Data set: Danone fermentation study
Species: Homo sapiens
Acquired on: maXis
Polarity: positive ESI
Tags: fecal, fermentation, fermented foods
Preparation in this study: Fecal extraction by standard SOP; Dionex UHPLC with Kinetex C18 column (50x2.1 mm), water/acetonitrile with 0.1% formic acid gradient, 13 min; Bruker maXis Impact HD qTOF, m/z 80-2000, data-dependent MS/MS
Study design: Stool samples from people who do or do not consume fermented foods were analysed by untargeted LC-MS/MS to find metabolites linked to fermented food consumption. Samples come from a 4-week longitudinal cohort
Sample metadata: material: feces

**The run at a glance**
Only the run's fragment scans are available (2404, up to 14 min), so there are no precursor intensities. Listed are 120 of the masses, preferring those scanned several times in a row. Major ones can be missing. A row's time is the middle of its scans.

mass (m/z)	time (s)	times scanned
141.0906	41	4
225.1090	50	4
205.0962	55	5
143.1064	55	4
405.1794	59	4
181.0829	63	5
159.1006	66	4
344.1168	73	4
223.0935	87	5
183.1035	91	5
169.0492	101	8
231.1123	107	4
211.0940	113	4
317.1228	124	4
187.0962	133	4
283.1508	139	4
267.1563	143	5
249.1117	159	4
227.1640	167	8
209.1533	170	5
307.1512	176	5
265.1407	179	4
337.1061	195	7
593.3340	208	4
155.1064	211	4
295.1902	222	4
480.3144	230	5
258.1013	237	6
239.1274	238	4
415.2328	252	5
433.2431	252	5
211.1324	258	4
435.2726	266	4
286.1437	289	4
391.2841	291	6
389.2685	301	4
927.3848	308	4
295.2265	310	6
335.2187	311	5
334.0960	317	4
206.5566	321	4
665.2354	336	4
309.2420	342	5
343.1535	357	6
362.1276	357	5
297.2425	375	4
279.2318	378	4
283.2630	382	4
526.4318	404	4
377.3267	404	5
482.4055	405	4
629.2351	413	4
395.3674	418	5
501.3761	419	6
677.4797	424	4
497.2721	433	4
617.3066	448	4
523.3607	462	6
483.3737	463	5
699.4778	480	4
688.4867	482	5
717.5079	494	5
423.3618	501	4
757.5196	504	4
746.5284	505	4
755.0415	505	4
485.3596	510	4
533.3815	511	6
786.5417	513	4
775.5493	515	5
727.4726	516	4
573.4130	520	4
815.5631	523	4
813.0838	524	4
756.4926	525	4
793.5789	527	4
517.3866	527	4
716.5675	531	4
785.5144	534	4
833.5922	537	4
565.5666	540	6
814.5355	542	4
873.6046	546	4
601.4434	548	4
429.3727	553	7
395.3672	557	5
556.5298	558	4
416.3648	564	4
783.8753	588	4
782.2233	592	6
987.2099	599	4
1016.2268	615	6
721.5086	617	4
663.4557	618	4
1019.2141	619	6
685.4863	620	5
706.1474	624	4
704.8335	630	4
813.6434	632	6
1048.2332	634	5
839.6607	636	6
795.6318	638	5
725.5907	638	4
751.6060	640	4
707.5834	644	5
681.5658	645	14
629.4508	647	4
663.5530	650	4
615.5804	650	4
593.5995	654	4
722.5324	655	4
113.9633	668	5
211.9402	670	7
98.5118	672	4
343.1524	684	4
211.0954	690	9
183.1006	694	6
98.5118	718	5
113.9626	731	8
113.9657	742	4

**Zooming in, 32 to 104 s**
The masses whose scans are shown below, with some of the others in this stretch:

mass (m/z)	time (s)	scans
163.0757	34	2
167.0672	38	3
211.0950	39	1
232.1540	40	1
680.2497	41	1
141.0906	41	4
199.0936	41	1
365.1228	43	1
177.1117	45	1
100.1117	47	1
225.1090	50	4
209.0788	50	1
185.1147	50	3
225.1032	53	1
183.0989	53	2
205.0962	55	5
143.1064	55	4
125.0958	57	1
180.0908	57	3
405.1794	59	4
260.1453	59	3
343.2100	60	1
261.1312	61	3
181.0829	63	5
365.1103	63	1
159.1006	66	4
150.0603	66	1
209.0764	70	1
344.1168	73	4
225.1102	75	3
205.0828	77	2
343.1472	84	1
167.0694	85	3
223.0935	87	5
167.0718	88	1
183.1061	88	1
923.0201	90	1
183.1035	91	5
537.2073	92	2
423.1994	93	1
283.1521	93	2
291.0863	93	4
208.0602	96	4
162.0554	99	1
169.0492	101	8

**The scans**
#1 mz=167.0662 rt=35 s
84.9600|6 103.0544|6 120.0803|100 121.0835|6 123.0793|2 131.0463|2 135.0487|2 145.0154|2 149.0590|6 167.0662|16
No annotation.

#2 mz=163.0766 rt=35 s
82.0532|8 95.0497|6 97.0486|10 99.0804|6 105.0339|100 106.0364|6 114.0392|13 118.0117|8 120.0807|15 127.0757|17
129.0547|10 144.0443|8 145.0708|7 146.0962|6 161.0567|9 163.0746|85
Fragments with one fitting formula: 99.0804 C6H11O+, 95.0497 C6H7O+.

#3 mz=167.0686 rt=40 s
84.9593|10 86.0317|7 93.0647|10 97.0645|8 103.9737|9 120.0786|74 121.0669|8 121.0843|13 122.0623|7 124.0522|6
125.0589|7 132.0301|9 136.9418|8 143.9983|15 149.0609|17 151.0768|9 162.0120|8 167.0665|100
Likely inorganic or metal-containing ion. This scan alone may not settle the call. Estimated probability 0.60.

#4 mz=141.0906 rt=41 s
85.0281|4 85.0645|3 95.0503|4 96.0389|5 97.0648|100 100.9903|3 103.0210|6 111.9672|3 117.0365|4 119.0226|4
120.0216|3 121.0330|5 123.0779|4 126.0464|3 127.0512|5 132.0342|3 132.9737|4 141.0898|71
Composition C8H13O2+; not identified further. This scan alone may not settle the call. Estimated probability 0.98.
Peak formulas, by exact mass:
  m/z 85.0281 C4H5O2+
  m/z 97.0648 C6H9O+
  m/z 141.0898 C8H13O2+ precursor

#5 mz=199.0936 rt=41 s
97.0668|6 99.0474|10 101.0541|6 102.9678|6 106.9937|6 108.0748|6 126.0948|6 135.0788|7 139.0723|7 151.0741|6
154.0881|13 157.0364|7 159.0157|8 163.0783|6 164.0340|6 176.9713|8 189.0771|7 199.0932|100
Best ion formula, uncertain: C8H16NaO4+. This ion alone may not settle the call.

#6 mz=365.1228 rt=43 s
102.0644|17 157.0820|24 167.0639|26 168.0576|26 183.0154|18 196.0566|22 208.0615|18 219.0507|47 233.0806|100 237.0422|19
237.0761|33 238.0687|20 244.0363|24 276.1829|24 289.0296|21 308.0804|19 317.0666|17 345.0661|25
Precursor loses C5H8O4 to 233.0806.

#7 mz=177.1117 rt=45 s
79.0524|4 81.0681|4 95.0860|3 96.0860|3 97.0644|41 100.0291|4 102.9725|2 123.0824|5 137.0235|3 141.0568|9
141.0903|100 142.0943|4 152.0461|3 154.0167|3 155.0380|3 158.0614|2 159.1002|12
Likely formula C8H16O4 ([M+H]+, ion C8H17O4+). This scan alone may not settle the call. Estimated probability 0.80.
Peak formulas, by exact mass:
  m/z 97.0644 C6H9O+
  m/z 141.0903 C8H13O2+
  m/z 159.1002 C8H15O3+

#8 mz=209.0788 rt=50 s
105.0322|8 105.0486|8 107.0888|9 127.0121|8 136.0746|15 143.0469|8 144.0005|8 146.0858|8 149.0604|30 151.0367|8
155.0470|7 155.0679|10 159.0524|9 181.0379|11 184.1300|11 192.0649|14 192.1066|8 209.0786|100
Best ion formula, uncertain: C9H14NaO4+. This scan alone may not settle the call.

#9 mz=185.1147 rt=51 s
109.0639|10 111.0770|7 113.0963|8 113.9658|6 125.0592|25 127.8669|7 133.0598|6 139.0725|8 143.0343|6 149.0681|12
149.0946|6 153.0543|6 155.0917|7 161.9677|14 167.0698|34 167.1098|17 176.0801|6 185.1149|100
Precursor loses C2H6O to 139.0725. Fragments with one fitting formula: 155.0917 C6H11N4O+, 113.0963 C7H13O+.

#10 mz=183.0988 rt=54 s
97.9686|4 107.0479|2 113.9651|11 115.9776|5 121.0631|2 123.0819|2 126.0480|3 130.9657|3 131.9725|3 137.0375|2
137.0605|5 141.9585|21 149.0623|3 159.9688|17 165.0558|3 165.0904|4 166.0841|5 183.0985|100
Likely inorganic or metal-containing ion. This scan alone may not settle the call. Estimated probability 0.78.

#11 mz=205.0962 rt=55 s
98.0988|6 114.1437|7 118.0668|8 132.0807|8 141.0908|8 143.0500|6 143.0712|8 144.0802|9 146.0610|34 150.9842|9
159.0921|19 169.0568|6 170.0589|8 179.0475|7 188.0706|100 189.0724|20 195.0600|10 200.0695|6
Likely Tryptophan, NC(Cc1c[nH]c2ccccc12)C(=O)O (C11H12N2O2, [M+H]+). Estimated probability 0.86. Likely class: Indoles and derivatives.
Chance of each structure for C11H12N2O2 [M+H]+:
  Tryptophan, NC(Cc1c[nH]c2ccccc12)C(=O)O: 0.86
  other: 0.14
Peak formulas, by exact mass:
  m/z 132.0807 C9H10N+ from *Cc1c[nH]c2ccccc12
  m/z 144.0802 C10H10N+
  m/z 159.0921 C10H11N2+ tryptophan immonium
  m/z 170.0589 C11H8NO+
  m/z 188.0706 C11H10NO2+

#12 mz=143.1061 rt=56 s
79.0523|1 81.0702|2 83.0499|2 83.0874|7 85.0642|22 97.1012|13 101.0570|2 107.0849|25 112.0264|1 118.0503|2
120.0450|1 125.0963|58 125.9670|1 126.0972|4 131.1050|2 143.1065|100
Likely formula C8H14O2 ([M+H]+, ion C8H15O2+). Estimated probability 0.78.
Peak formulas, by exact mass:
  m/z 85.0642 C5H9O+
  m/z 97.1012 C7H13+
  m/z 107.0849 C8H11+
  m/z 125.0963 C8H13O+
  m/z 143.1065 C8H15O2+ precursor

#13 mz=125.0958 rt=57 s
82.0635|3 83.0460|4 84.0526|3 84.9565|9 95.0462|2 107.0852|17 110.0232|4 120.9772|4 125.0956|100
Composition C8H13O+; not identified further. This scan alone may not settle the call.

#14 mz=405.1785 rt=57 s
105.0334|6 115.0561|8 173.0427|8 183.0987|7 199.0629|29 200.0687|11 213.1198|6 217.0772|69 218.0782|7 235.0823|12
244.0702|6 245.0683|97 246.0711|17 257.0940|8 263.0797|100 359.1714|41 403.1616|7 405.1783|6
Best ion formula, uncertain: C24H25N2O4+. This scan alone may not settle the call. Estimated probability 0.69.
Peak formulas, by exact mass:
  m/z 105.0334 C7H5O+
  m/z 199.0629 C12H9NO2+•
  m/z 235.0823 C12H13NO4+•
  m/z 245.0683 C13H11NO4+•
  m/z 257.0940 C19H13O+
  m/z 263.0797 C16H11N2O2+
  m/z 405.1783 C24H25N2O4+ precursor

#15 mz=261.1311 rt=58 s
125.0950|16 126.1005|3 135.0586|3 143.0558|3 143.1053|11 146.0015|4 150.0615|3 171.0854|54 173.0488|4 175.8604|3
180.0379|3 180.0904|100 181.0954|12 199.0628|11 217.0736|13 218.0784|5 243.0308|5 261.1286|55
Best ion formula, uncertain: C10H22NaO6+. This ion alone may not settle the call.

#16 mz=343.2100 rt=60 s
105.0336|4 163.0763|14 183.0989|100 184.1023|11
Composition C16H32NaO6+; not identified further. Estimated probability 0.97.
Peak formulas, by exact mass:
  m/z 183.0989 C8H16NaO3+

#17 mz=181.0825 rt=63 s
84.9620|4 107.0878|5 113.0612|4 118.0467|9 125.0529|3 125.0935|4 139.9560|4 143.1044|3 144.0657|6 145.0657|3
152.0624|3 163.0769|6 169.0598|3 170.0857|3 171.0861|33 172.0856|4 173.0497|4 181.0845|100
Best ion formula, uncertain: C8H14NaO3+. This ion alone may not settle the call.

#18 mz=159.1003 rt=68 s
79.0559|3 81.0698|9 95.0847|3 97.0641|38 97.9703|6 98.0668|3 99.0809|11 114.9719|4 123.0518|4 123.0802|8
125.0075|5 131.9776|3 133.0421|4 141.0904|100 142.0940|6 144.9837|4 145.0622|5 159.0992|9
Precursor loses H2O to 141.0904. Fragments with one fitting formula: 99.0809 C6H11O+, 81.0698 C6H9+.

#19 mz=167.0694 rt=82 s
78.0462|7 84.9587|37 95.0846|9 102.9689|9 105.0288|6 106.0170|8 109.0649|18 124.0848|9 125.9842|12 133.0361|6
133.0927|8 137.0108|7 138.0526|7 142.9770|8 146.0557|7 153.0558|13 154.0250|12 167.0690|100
Best ion formula, uncertain: C9H11O3+. This scan alone may not settle the call.

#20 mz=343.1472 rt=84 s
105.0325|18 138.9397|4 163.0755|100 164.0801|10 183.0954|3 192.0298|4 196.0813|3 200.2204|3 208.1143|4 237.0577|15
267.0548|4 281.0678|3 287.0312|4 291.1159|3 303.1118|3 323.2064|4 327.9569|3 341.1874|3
Best ion formula, uncertain: C19H23N2O2S+. Estimated probability 0.61.
Peak formulas, by exact mass:
  m/z 105.0325 C7H5O+
  m/z 163.0755 C10H11O2+

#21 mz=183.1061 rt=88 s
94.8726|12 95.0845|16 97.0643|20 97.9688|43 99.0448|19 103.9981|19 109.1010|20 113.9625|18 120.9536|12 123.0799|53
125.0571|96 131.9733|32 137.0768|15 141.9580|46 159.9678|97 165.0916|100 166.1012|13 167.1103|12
Likely inorganic or metal-containing ion. This scan alone may not settle the call. Estimated probability 0.78.

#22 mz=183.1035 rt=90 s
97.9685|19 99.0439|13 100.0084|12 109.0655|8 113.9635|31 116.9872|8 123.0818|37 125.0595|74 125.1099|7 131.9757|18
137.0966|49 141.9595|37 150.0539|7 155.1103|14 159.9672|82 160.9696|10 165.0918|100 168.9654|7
Precursor loses H2O to 165.0918, CH2O2 to 137.0966, C2H4O2 to 123.0818. Fragments with one fitting formula: 137.0966 C9H13O+.

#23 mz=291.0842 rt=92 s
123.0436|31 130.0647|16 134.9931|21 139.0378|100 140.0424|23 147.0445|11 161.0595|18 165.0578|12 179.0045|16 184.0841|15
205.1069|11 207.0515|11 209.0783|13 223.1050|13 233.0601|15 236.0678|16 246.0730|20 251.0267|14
Best ion formula, uncertain: C13H16NaO6+. This scan alone may not settle the call.

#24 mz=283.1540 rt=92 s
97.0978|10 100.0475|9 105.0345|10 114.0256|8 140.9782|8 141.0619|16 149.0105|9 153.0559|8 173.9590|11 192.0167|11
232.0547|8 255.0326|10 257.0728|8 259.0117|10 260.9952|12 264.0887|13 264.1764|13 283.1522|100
Best ion formula, uncertain: C15H23O5+. This scan alone may not settle the call.

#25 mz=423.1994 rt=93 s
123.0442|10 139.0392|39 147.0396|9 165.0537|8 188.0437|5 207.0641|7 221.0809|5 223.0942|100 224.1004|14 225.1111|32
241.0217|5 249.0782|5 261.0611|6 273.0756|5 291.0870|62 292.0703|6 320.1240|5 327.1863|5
Best ion formula, uncertain: C20H32NaO8+. This spectrum alone may not be enough to confirm it. Estimated probability 0.68.
Peak formulas, by exact mass:
  m/z 123.0442 C7H7O2+
  m/z 139.0392 C7H7O3+
  m/z 165.0537 C9H9O3+
  m/z 207.0641 C11H11O4+
  m/z 221.0809 C12H13O4+
  m/z 223.0942 C10H16NaO4+
  m/z 225.1111 C12H17O4+
  m/z 261.0611 C10H13O8+

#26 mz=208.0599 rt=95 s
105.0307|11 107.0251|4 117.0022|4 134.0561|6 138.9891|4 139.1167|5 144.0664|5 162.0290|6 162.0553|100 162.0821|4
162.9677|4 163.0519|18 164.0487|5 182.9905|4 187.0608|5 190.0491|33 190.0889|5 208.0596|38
Composition C10H10NO4+; not identified further. Estimated probability 0.99.
Peak formulas, by exact mass:
  m/z 162.0553 C9H8NO2+
  m/z 190.0491 C10H8NO3+
  m/z 208.0596 C10H10NO4+ precursor

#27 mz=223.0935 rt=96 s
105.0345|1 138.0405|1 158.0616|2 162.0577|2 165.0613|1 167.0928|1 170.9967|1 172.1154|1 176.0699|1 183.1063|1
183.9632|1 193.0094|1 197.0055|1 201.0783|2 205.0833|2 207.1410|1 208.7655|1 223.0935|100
Best ion formula, uncertain: C10H16NaO4+. This scan alone may not settle the call.

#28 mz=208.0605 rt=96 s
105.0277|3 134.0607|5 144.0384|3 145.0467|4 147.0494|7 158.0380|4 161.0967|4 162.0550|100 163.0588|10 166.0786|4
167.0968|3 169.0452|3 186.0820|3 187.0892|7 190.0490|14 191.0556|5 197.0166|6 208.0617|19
Likely formula C10H9NO4 ([M+H]+, ion C10H10NO4+). This scan alone may not settle the call. Estimated probability 0.88.
Peak formulas, by exact mass:
  m/z 162.0550 C9H8NO2+
  m/z 190.0490 C10H8NO3+
  m/z 208.0617 C10H10NO4+ precursor

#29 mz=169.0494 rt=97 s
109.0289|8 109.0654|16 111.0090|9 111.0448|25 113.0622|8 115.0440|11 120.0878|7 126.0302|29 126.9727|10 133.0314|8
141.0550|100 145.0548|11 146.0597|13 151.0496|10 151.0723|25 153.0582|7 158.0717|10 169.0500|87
Likely formula C8H8O4 ([M+H]+, ion C8H9O4+). Estimated probability 0.92.
Chance of each structure for C8H8O4 [M+H]+:
  2,6-Dimethoxyquinone, COC1=CC(=O)C=C(OC)C1=O: 0.13
  Citreopyrone C, COc1cc(=O)oc(C=O)c1C: 0.08
  3-ethylcyclohexane-1,2,4,5-tetrone, CCC1C(=O)C(=O)CC(=O)C1=O: 0.06
  other: 0.73
Peak formulas, by exact mass:
  m/z 109.0289 C6H5O2+
  m/z 126.0302 C6H6O3+•
  m/z 141.0550 C7H9O3+
  m/z 169.0500 C8H9O4+ precursor

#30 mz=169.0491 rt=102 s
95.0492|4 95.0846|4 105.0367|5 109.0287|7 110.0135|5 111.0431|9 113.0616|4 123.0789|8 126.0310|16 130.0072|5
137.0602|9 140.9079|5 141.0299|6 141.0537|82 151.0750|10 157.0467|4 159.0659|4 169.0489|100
Likely formula C8H8O4 ([M+H]+, ion C8H9O4+). Estimated probability 0.94.
Chance of each structure for C8H8O4 [M+H]+:
  2,6-Dimethoxyquinone, COC1=CC(=O)C=C(OC)C1=O: 0.29
  Citreopyrone C, COc1cc(=O)oc(C=O)c1C: 0.11
  3-methoxy-5-methylcyclohex-5-ene-1,2,4-trione, COC1C(=O)C(=O)C=C(C)C1=O: 0.06
  other: 0.54
Peak formulas, by exact mass:
  m/z 95.0492 C6H7O+
  m/z 109.0287 C6H5O2+
  m/z 111.0431 C6H7O2+
  m/z 126.0310 C6H6O3+•
  m/z 141.0537 C7H9O3+
  m/z 169.0489 C8H9O4+ precursor

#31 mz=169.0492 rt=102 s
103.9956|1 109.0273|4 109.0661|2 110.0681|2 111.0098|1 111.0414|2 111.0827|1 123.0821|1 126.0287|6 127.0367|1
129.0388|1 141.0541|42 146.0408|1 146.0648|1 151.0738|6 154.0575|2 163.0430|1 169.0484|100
Likely formula C8H8O4 ([M+H]+, ion C8H9O4+). Estimated probability 1.00.
Chance of each structure for C8H8O4 [M+H]+:
  2,6-Dimethoxyquinone, COC1=CC(=O)C=C(OC)C1=O: 0.35
  3-hydroxy-4-methoxy-6-oxocyclohexa-2,4-diene-1-carbaldehyde, COC1=CC(=O)C(C=O)C=C1O: 0.05
  other: 0.60
Peak formulas, by exact mass:
  m/z 109.0273 C6H5O2+
  m/z 141.0541 C7H9O3+
  m/z 169.0484 C8H9O4+ precursor

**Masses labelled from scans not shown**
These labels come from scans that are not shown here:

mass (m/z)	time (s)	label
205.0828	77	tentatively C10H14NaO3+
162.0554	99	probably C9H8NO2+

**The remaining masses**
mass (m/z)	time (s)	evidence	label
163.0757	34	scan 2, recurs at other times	unassigned (perhaps background, or a peak's tail)
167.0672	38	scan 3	probably an inorganic or metal-containing ion
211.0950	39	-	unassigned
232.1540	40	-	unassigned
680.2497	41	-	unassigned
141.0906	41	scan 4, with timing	probably [M+H-2H2O]+ of the molecule that gives 177.1117 (C8H16O4)
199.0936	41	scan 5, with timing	probably [M+Na]+ of the molecule that gives 177.1117 (C8H16O4)
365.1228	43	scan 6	unassigned
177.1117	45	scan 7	probably C8H16O4 [M+H]+
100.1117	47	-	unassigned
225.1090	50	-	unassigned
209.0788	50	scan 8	tentatively C9H14NaO4+
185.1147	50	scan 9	unassigned
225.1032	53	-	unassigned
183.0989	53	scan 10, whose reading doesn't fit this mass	unassigned
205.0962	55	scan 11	likely Tryptophan, C11H12N2O2 [M+H]+
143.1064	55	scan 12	probably C8H14O2 [M+H]+
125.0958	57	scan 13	probably C8H13O+
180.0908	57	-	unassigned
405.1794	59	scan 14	tentatively C24H25N2O4+
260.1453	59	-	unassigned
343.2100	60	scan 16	C16H32NaO6+
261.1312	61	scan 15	tentatively C10H22NaO6+
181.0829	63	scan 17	tentatively C8H14NaO3+
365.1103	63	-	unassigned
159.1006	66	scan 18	unassigned
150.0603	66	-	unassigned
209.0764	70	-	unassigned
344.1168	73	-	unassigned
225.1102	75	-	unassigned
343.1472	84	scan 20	tentatively C19H23N2O2S+
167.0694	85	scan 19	tentatively C9H11O3+
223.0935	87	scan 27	tentatively C10H16NaO4+
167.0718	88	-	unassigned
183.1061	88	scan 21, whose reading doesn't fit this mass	unassigned
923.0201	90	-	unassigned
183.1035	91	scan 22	unassigned
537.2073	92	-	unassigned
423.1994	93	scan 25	tentatively C20H32NaO8+
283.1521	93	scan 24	tentatively C15H23O5+
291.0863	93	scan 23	tentatively C13H16NaO6+
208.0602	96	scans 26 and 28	probably C10H9NO4 [M+H]+
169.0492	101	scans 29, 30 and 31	probably C8H8O4 [M+H]+

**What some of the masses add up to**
- At 45 s, 3 masses probably come from one molecule, C8H16O4: 177.1117 [M+H]+, 199.0936 [M+Na]+ and 141.0906 [M+H-2H2O]+.